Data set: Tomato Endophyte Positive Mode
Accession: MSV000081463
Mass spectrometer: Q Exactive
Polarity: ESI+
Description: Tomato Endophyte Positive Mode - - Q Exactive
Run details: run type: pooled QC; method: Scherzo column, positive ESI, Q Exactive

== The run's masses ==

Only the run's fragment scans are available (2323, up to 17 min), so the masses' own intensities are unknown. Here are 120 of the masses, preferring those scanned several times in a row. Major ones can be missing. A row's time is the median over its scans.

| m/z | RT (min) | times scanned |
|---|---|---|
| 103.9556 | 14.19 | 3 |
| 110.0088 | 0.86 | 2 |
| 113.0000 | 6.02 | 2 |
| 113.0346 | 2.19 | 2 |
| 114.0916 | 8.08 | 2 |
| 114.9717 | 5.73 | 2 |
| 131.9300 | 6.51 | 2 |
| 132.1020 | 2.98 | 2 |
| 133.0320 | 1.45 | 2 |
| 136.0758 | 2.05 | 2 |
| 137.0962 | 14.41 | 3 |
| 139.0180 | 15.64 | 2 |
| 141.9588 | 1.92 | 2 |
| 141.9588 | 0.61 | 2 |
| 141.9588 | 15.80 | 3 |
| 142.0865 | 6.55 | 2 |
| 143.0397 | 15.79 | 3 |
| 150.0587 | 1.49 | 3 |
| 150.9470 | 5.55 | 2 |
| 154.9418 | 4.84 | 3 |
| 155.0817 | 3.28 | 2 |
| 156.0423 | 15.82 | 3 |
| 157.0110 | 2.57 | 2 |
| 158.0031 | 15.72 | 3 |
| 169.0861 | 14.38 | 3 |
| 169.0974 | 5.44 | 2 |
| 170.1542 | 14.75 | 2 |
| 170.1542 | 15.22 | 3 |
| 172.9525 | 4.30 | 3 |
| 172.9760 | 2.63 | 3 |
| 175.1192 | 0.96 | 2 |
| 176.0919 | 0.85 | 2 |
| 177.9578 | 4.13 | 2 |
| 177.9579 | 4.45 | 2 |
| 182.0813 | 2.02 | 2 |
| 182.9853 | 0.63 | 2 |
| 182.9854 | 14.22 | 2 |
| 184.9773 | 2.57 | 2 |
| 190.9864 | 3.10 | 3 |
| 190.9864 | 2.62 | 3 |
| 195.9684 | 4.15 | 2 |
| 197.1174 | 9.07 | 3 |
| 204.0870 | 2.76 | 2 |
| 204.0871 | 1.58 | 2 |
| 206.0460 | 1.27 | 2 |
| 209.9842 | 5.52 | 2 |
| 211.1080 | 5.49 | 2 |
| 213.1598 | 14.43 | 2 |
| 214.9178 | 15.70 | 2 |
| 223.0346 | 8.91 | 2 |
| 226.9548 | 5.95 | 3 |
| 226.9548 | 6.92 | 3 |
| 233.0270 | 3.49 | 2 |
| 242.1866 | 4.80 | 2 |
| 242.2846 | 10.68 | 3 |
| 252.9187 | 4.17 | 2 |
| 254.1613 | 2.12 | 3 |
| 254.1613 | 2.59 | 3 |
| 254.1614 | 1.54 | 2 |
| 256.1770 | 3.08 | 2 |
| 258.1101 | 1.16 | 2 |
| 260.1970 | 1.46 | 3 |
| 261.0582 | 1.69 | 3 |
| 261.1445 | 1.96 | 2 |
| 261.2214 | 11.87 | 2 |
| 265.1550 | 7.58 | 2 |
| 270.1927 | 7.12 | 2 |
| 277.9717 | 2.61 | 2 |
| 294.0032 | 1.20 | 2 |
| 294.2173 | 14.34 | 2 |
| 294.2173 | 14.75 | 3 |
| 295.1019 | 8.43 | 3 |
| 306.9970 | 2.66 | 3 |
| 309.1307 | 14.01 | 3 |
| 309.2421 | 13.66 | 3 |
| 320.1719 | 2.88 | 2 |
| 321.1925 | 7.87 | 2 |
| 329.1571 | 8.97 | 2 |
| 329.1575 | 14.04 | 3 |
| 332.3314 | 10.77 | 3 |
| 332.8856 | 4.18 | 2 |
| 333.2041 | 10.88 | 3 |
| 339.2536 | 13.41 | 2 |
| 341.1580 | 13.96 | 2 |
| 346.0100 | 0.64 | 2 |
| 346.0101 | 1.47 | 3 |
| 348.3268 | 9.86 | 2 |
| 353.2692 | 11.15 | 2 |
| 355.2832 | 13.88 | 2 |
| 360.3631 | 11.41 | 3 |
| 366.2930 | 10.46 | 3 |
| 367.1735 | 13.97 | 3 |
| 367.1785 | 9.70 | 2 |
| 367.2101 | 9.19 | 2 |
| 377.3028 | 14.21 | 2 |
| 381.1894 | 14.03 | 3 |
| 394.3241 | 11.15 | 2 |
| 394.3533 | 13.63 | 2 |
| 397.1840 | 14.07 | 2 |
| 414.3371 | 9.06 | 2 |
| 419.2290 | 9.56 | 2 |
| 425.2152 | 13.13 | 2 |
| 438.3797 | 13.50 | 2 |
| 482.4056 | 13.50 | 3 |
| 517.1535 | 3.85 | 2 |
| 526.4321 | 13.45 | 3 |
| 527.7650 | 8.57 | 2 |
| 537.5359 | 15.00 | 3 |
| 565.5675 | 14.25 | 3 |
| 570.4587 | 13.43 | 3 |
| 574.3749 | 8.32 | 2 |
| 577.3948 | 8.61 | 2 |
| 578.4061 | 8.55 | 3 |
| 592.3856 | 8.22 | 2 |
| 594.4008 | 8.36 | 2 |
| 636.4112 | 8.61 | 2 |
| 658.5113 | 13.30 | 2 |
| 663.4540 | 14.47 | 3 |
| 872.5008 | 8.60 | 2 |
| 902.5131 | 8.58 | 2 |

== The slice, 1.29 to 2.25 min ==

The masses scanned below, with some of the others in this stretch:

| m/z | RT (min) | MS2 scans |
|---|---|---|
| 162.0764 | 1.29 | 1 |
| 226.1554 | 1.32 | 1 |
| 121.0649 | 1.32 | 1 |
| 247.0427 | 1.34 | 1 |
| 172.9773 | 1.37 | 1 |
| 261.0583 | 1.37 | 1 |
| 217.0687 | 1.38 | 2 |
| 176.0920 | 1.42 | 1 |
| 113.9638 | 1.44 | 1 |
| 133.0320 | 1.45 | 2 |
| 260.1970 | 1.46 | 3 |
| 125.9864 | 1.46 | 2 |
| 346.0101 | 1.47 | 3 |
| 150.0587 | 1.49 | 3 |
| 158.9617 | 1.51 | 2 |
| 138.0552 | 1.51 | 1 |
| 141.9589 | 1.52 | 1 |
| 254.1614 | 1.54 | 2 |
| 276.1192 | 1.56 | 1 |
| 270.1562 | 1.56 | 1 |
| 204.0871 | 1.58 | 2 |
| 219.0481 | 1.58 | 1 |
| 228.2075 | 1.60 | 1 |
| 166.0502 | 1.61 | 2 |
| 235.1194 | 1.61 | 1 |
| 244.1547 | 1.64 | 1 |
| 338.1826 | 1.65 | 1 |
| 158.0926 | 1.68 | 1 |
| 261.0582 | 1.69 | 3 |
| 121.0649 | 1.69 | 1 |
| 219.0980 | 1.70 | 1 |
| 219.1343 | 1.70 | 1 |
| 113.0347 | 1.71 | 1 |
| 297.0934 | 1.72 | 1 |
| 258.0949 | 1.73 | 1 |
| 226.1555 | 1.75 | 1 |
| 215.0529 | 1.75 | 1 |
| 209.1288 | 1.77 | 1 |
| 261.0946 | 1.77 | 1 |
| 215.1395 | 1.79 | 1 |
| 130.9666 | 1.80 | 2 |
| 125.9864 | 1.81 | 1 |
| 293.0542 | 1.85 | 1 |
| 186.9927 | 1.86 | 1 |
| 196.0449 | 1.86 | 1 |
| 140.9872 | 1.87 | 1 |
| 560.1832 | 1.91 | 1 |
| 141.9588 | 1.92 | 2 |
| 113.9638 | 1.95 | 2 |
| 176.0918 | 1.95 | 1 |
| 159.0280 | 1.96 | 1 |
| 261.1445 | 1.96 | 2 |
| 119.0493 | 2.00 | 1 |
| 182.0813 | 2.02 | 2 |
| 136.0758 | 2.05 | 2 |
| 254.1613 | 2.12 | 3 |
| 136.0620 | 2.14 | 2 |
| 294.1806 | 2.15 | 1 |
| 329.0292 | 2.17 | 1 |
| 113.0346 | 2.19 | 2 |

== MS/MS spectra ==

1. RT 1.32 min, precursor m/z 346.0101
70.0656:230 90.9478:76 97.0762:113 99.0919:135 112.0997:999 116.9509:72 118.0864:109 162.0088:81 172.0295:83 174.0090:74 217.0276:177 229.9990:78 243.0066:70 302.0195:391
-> Neutral losses: CO2 to 302.0195. Small ions: 118.0864 C5H12NO2+, 99.0919 C5H11N2+, 97.0762 C5H9N2+, 70.0656 C4H8N+.

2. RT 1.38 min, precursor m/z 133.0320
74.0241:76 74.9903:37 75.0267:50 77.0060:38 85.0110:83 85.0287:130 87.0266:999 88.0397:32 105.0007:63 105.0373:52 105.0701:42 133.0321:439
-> C5H9O2S+; most likely C5H8O2S as [M+H]+. No structure assigned.
Peaks: 133.0321 C5H9O2S+ (precursor); 105.0373 C4H9OS+; 105.0007 C3H5O2S+; 87.0266 C4H7S+; 85.0287 C4H5O2+; 85.0110 C4H5S+; 75.0267 C3H7S+
Structure candidates for C5H8O2S [M+H]+, most likely first: 0.31 3-methylsulfanyloxolan-2-one, CSC1CCOC1=O; 0.69 something else

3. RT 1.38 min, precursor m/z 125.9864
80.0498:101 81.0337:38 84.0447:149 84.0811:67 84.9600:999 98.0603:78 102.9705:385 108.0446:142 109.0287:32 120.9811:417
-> Probably not a sample metabolite as such: calcium adduct ion, CaC3H4NO2+.

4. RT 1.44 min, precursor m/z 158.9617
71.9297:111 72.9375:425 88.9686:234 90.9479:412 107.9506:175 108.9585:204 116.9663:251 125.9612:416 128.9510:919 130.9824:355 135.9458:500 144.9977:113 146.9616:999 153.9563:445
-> Likely salt cluster ion.

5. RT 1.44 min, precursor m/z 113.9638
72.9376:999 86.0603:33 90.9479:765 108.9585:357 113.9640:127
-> Probably not a sample metabolite as such: iron adduct ion, FeC2H4NO+.

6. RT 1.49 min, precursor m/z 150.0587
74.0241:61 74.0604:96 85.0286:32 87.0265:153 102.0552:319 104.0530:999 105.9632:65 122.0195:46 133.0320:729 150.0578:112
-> [M+H]+, C5H11NO2S, CSCCC(N)C(=O)O, Methionine [level 2]. Class: Carboxylic acids and derivatives.
Peaks: 150.0578 C5H12NO2S+ (precursor); 133.0320 C5H9O2S+; 104.0530 C4H10NS+; 102.0552 C4H8NO2+; 87.0265 C4H7S+; 85.0286 C4H5O2+; 74.0604 C3H8NO+; 74.0241 C2H4NO2+

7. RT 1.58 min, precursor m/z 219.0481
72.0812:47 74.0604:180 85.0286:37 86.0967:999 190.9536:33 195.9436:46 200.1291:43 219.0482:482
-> No annotation.

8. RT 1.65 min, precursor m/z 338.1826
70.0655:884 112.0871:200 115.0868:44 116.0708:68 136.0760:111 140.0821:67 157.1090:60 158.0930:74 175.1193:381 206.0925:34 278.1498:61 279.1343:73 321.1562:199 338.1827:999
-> [M+H]+ of C15H23N5O4; a weak lead is Arginyltyrosine, N=C(N)NCCCC(N)C(=O)NC(Cc1ccc(O)cc1)C(=O)O or something close to it. Likely class: Carboxylic acids and derivatives.
Peaks: 338.1827 C15H24N5O4+ (precursor); 321.1562 C15H21N4O4+; 279.1343 C14H19N2O4+; 278.1498 C14H20N3O3+; 175.1193 C6H15N4O2+; 158.0930 C6H12N3O2+; 157.1090 C6H13N4O+; 140.0821 C6H10N3O+; 136.0760 C8H10NO+; 116.0708 C5H10NO2+; 115.0868 C5H11N2O+; 112.0871 C5H10N3+; 70.0655 C4H8N+
Structure candidates for C15H23N5O4 [M+H]+, most likely first: 0.25 Arginyltyrosine, N=C(N)NCCCC(N)C(=O)NC(Cc1ccc(O)cc1)C(=O)O; 0.10 Kyotorphin, N=C(N)NCCCC(NC(=O)C(N)Cc1ccc(O)cc1)C(=O)O; 0.65 something else

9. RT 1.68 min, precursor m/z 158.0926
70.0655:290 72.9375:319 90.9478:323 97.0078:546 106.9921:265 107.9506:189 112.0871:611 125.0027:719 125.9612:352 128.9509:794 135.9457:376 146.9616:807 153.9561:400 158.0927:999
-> C6H12N3O2+; most likely C6H11N3O2 as [M+H]+. No structure assigned. Much of the strong signal is not assigned to this ion.

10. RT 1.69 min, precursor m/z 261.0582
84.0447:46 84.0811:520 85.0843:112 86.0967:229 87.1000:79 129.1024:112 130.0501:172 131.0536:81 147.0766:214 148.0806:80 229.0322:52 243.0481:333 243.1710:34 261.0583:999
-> Neutral losses: H2O to 243.0481. Small ions: 130.0501 C5H8NO3+, 84.0447 C4H6NO+.

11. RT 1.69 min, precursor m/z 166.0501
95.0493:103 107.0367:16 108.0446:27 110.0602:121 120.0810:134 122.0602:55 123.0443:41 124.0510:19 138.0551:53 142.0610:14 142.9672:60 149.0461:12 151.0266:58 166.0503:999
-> C8H8NO3+; most likely C8H7NO3 as [M+H]+. No structure assigned.
Peaks: 166.0503 C8H8NO3+ (precursor); 151.0266 C7H5NO3+•; 138.0551 C7H8NO2+; 123.0443 C7H7O2+; 122.0602 C7H8NO+; 110.0602 C6H8NO+; 108.0446 C6H6NO+; 107.0367 C6H5NO+•; 95.0493 C6H7O+
Structure candidates for C8H7NO3 [M+H]+, most likely first: 0.45 Coixol, COc1ccc2nc(O)oc2c1; 0.11 5-methoxy-3H-1,3-benzoxazol-2-one, COc1ccc2oc(=O)[nH]c2c1; 0.44 something else

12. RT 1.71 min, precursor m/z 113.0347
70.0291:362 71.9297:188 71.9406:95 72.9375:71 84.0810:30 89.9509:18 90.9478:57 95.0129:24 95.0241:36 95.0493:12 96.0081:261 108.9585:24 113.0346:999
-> Likely Uracil, O=c1cc[nH]c(=O)[nH]1 (C4H4N2O2, [M+H]+).
Peaks: 113.0346 C4H5N2O2+ (precursor); 96.0081 C4H2NO2+; 95.0241 C4H3N2O+; 70.0291 C3H4NO+
Structure candidates for C4H4N2O2 [M+H]+, most likely first: 0.79 Uracil, O=c1cc[nH]c(=O)[nH]1; 0.21 something else

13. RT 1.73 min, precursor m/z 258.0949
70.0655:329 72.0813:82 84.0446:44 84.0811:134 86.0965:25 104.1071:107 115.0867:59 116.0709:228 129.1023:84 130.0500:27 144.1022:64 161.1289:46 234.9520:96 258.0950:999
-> Best ion formula, uncertain: C9H17NNaO6+. Another ion of the same compound would help confirm this.
Peaks: 258.0950 C9H17NNaO6+ (precursor); 144.1022 C7H14NO2+; 130.0500 C5H8NO3+; 116.0709 C5H10NO2+; 104.1071 C5H14NO+; 86.0965 C5H12N+; 84.0811 C5H10N+; 84.0446 C4H6NO+; 72.0813 C4H10N+; 70.0655 C4H8N+

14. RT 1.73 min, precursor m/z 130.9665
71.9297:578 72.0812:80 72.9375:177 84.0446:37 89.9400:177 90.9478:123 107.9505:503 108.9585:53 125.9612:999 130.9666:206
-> Likely inorganic or metal-containing ion.

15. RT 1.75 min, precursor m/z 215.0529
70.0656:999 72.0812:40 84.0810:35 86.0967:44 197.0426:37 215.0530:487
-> Candidate ion formulas, none certain: C5H15N2O3S2+, score 0.39.

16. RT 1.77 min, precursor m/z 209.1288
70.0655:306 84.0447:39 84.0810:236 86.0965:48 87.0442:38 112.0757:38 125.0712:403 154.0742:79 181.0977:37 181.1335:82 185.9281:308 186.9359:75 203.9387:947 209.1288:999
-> Best ion formula, uncertain: C11H17N2O2+.

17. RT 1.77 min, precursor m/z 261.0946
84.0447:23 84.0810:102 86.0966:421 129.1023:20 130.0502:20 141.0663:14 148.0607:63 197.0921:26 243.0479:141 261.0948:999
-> Small ions: 86.0966 C5H12N+, 84.0810 C5H10N+, 84.0447 C4H6NO+.

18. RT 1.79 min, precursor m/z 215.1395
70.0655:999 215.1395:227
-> Likely H-Pro-Val-OH, CC(C)C(NC(=O)C1CCCN1)C(=O)O or a close isomer (C10H18N2O3, [M+H]+). Likely class: Carboxylic acids and derivatives.
Peaks: 215.1395 C10H19N2O3+ (precursor); 70.0655 C4H8N+

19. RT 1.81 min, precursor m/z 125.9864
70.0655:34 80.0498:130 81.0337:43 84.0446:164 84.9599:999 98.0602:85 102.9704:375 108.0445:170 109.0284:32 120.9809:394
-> Probably not a sample metabolite as such: calcium adduct ion, CaC3H4NO2+.

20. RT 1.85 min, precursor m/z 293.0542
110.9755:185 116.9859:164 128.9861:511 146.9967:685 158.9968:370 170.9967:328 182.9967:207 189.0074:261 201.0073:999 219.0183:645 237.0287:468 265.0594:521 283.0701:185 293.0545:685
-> Probably not a sample metabolite as such: calcium adduct ion, CaC9H17O8+.

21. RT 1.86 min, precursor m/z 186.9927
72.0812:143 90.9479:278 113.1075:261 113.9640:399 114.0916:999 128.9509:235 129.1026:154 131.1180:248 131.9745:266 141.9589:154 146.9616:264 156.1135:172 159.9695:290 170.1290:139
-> Probably not a sample metabolite as such: iron adduct ion, FeC5H9NO3+.

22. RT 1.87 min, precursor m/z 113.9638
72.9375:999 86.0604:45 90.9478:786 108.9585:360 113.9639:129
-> Probably not a sample metabolite as such: iron adduct ion, FeC2H4NO+.

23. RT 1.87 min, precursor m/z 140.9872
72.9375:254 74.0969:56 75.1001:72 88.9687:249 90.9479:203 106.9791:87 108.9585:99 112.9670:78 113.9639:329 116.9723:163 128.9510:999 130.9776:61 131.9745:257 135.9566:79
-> Likely inorganic or metal-containing ion.

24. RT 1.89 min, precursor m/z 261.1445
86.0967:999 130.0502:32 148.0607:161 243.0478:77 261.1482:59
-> [M+H]+ of C11H20N2O5; a weak lead is Leu-Glu, CC(C)CC(N)C(=O)NC(CCC(=O)O)C(=O)O or something close to it. Likely class: Carboxylic acids and derivatives.
Peaks: 148.0607 C5H10NO4+; 86.0967 C5H12N+

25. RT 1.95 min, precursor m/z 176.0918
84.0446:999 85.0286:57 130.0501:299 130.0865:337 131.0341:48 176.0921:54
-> Likely Poly(gamma-ethyl L-glutamate), CCOC(=O)CCC(N)C(=O)O (C7H13NO4, [M+H]+). Likely class: Carboxylic acids and derivatives.
Peaks: 176.0921 C7H14NO4+ (precursor); 131.0341 C5H7O4+; 130.0865 C6H12NO2+; 130.0501 C5H8NO3+; 85.0286 C4H5O2+; 84.0446 C4H6NO+
Structure candidates for C7H13NO4 [M+H]+, most likely first: 0.77 Poly(gamma-ethyl L-glutamate), CCOC(=O)CCC(N)C(=O)O; 0.23 something else

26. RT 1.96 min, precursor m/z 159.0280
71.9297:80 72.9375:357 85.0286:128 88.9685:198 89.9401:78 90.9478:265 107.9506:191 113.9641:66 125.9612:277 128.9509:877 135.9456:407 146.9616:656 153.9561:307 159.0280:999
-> Likely inorganic or metal-containing ion.

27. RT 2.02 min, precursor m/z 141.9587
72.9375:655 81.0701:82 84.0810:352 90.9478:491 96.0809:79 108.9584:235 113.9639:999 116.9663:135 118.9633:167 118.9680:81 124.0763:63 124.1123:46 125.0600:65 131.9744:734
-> Likely inorganic or metal-containing ion.

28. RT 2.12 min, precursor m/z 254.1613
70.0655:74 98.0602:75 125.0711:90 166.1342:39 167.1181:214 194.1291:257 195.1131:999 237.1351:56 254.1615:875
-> [M+H]+ of C11H19N5O2; a weak lead is Verpacamide A, NC(N)=NCCCC1NC(=O)C2CCCN2C1=O or something close to it. Likely class: Carboxylic acids and derivatives.
Peaks: 254.1615 C11H20N5O2+ (precursor); 237.1351 C11H17N4O2+; 195.1131 C10H15N2O2+; 194.1291 C10H16N3O+; 167.1181 C9H15N2O+; 125.0711 C6H9N2O+; 98.0602 C5H8NO+; 70.0655 C4H8N+

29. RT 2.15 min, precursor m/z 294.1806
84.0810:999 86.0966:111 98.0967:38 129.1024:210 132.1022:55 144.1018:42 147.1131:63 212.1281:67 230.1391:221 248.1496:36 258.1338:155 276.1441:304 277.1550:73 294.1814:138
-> [M+H]+ of C15H23N3O3; a weak lead is Lysylphenylalanine, NCCCCC(N)C(=O)NC(Cc1ccccc1)C(=O)O or something close to it. Likely class: Carboxylic acids and derivatives.
Peaks: 294.1814 C15H24N3O3+ (precursor); 277.1550 C15H21N2O3+; 212.1281 C11H18NO3+; 147.1131 C6H15N2O2+; 144.1018 C7H14NO2+; 132.1022 C6H14NO2+; 129.1024 C6H13N2O+; 86.0966 C5H12N+; 84.0810 C5H10N+

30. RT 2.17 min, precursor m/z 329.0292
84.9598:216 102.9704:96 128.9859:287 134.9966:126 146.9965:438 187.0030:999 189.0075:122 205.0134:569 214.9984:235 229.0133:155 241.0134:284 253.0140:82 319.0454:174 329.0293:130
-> Probably not a sample metabolite as such: calcium adduct ion, CaC10H13N2O8+.

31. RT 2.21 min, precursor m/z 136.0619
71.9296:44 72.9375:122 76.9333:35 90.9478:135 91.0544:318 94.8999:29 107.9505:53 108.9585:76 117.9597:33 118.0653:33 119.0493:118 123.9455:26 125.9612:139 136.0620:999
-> Best ion formula, uncertain: C5H6N5+.

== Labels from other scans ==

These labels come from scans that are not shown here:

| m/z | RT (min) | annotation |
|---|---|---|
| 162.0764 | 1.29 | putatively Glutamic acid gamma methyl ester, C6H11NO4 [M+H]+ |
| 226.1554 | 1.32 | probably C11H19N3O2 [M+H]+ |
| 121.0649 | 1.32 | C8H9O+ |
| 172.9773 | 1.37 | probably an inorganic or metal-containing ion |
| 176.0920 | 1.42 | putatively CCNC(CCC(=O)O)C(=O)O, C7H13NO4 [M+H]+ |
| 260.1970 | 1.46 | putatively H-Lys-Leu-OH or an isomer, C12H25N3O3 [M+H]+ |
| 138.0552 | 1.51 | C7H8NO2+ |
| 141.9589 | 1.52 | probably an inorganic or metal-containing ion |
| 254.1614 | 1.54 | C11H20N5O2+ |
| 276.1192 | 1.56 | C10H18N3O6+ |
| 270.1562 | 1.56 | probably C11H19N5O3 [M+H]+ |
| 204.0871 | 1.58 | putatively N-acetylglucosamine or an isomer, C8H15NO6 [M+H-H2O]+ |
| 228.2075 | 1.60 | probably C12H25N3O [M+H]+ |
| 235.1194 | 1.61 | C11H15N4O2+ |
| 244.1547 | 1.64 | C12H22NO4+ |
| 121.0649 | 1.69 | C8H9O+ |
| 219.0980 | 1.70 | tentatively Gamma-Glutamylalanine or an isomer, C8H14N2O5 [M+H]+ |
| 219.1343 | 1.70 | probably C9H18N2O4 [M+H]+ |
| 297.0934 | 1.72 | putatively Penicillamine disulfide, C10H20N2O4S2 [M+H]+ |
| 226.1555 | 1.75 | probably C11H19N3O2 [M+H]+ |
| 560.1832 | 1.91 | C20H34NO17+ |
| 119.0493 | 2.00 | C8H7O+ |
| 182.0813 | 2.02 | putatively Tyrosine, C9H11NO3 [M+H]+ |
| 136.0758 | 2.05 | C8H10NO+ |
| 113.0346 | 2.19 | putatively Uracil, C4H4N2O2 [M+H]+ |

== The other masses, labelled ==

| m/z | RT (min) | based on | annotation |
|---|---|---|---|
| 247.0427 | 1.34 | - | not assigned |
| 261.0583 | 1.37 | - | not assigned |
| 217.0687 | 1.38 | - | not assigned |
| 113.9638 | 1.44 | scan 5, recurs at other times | probably an iron adduct ion (perhaps background, or a peak's tail) |
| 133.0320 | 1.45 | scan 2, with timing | probably [M+H-NH3]+ of the molecule that gives 150.0587 (putatively Methionine) |
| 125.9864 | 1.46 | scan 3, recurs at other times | probably a calcium adduct ion (perhaps background, or a peak's tail) |
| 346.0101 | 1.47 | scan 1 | not assigned |
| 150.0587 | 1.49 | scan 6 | putatively Methionine, C5H11NO2S [M+H]+ |
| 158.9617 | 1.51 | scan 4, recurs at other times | probably a salt cluster ion (perhaps background, or a peak's tail) |
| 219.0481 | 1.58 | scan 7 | not assigned |
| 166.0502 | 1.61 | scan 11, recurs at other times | probably C8H7NO3 [M+H]+ (perhaps background, or a peak's tail) |
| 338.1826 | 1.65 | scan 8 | tentatively Arginyltyrosine or an isomer, C15H23N5O4 [M+H]+ |
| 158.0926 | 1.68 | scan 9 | probably C6H11N3O2 [M+H]+ (the spectrum may be mixed) |
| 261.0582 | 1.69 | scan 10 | not assigned |
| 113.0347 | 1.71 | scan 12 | likely Uracil, C4H4N2O2 [M+H]+ |
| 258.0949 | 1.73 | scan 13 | tentatively C9H17NNaO6+ |
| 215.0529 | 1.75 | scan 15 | not assigned |
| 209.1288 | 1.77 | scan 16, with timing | probably [M+H-NH3]+ of the molecule that gives 226.1555 (C11H19N3O2) |
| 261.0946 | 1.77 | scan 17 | not assigned |
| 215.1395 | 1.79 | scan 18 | likely H-Pro-Val-OH or an isomer, C10H18N2O3 [M+H]+ |
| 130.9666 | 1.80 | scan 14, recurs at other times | probably an inorganic or metal-containing ion (perhaps background, or a peak's tail) |
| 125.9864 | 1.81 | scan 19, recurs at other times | probably a calcium adduct ion (perhaps background, or a peak's tail) |
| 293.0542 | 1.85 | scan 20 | probably a calcium adduct ion |
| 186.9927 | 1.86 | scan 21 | probably an iron adduct ion |
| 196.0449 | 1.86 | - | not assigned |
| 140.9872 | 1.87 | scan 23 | probably an inorganic or metal-containing ion |
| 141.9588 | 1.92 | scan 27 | probably an inorganic or metal-containing ion |
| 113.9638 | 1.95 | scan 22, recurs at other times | probably an iron adduct ion (perhaps background, or a peak's tail) |
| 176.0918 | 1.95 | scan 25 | likely Poly(gamma-ethyl L-glutamate), C7H13NO4 [M+H]+ |
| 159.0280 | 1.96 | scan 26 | probably an inorganic or metal-containing ion |
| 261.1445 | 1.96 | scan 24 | tentatively Leu-Glu or an isomer, C11H20N2O5 [M+H]+ |
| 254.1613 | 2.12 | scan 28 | tentatively Verpacamide A or an isomer, C11H19N5O2 [M+H]+ |
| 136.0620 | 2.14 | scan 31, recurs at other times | tentatively C5H6N5+ (perhaps background, or a peak's tail) |
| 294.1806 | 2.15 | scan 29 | tentatively Lysylphenylalanine or an isomer, C15H23N3O3 [M+H]+ |
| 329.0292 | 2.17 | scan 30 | probably a calcium adduct ion |

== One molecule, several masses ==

- At 1.49 min, 2 masses probably come from one molecule, putatively Methionine (C5H11NO2S): 150.0587 [M+H]+ and 133.0320 [M+H-NH3]+.
- At 1.75 min, 2 masses probably come from one molecule, C11H19N3O2: 226.1555 [M+H]+ and 209.1288 [M+H-NH3]+.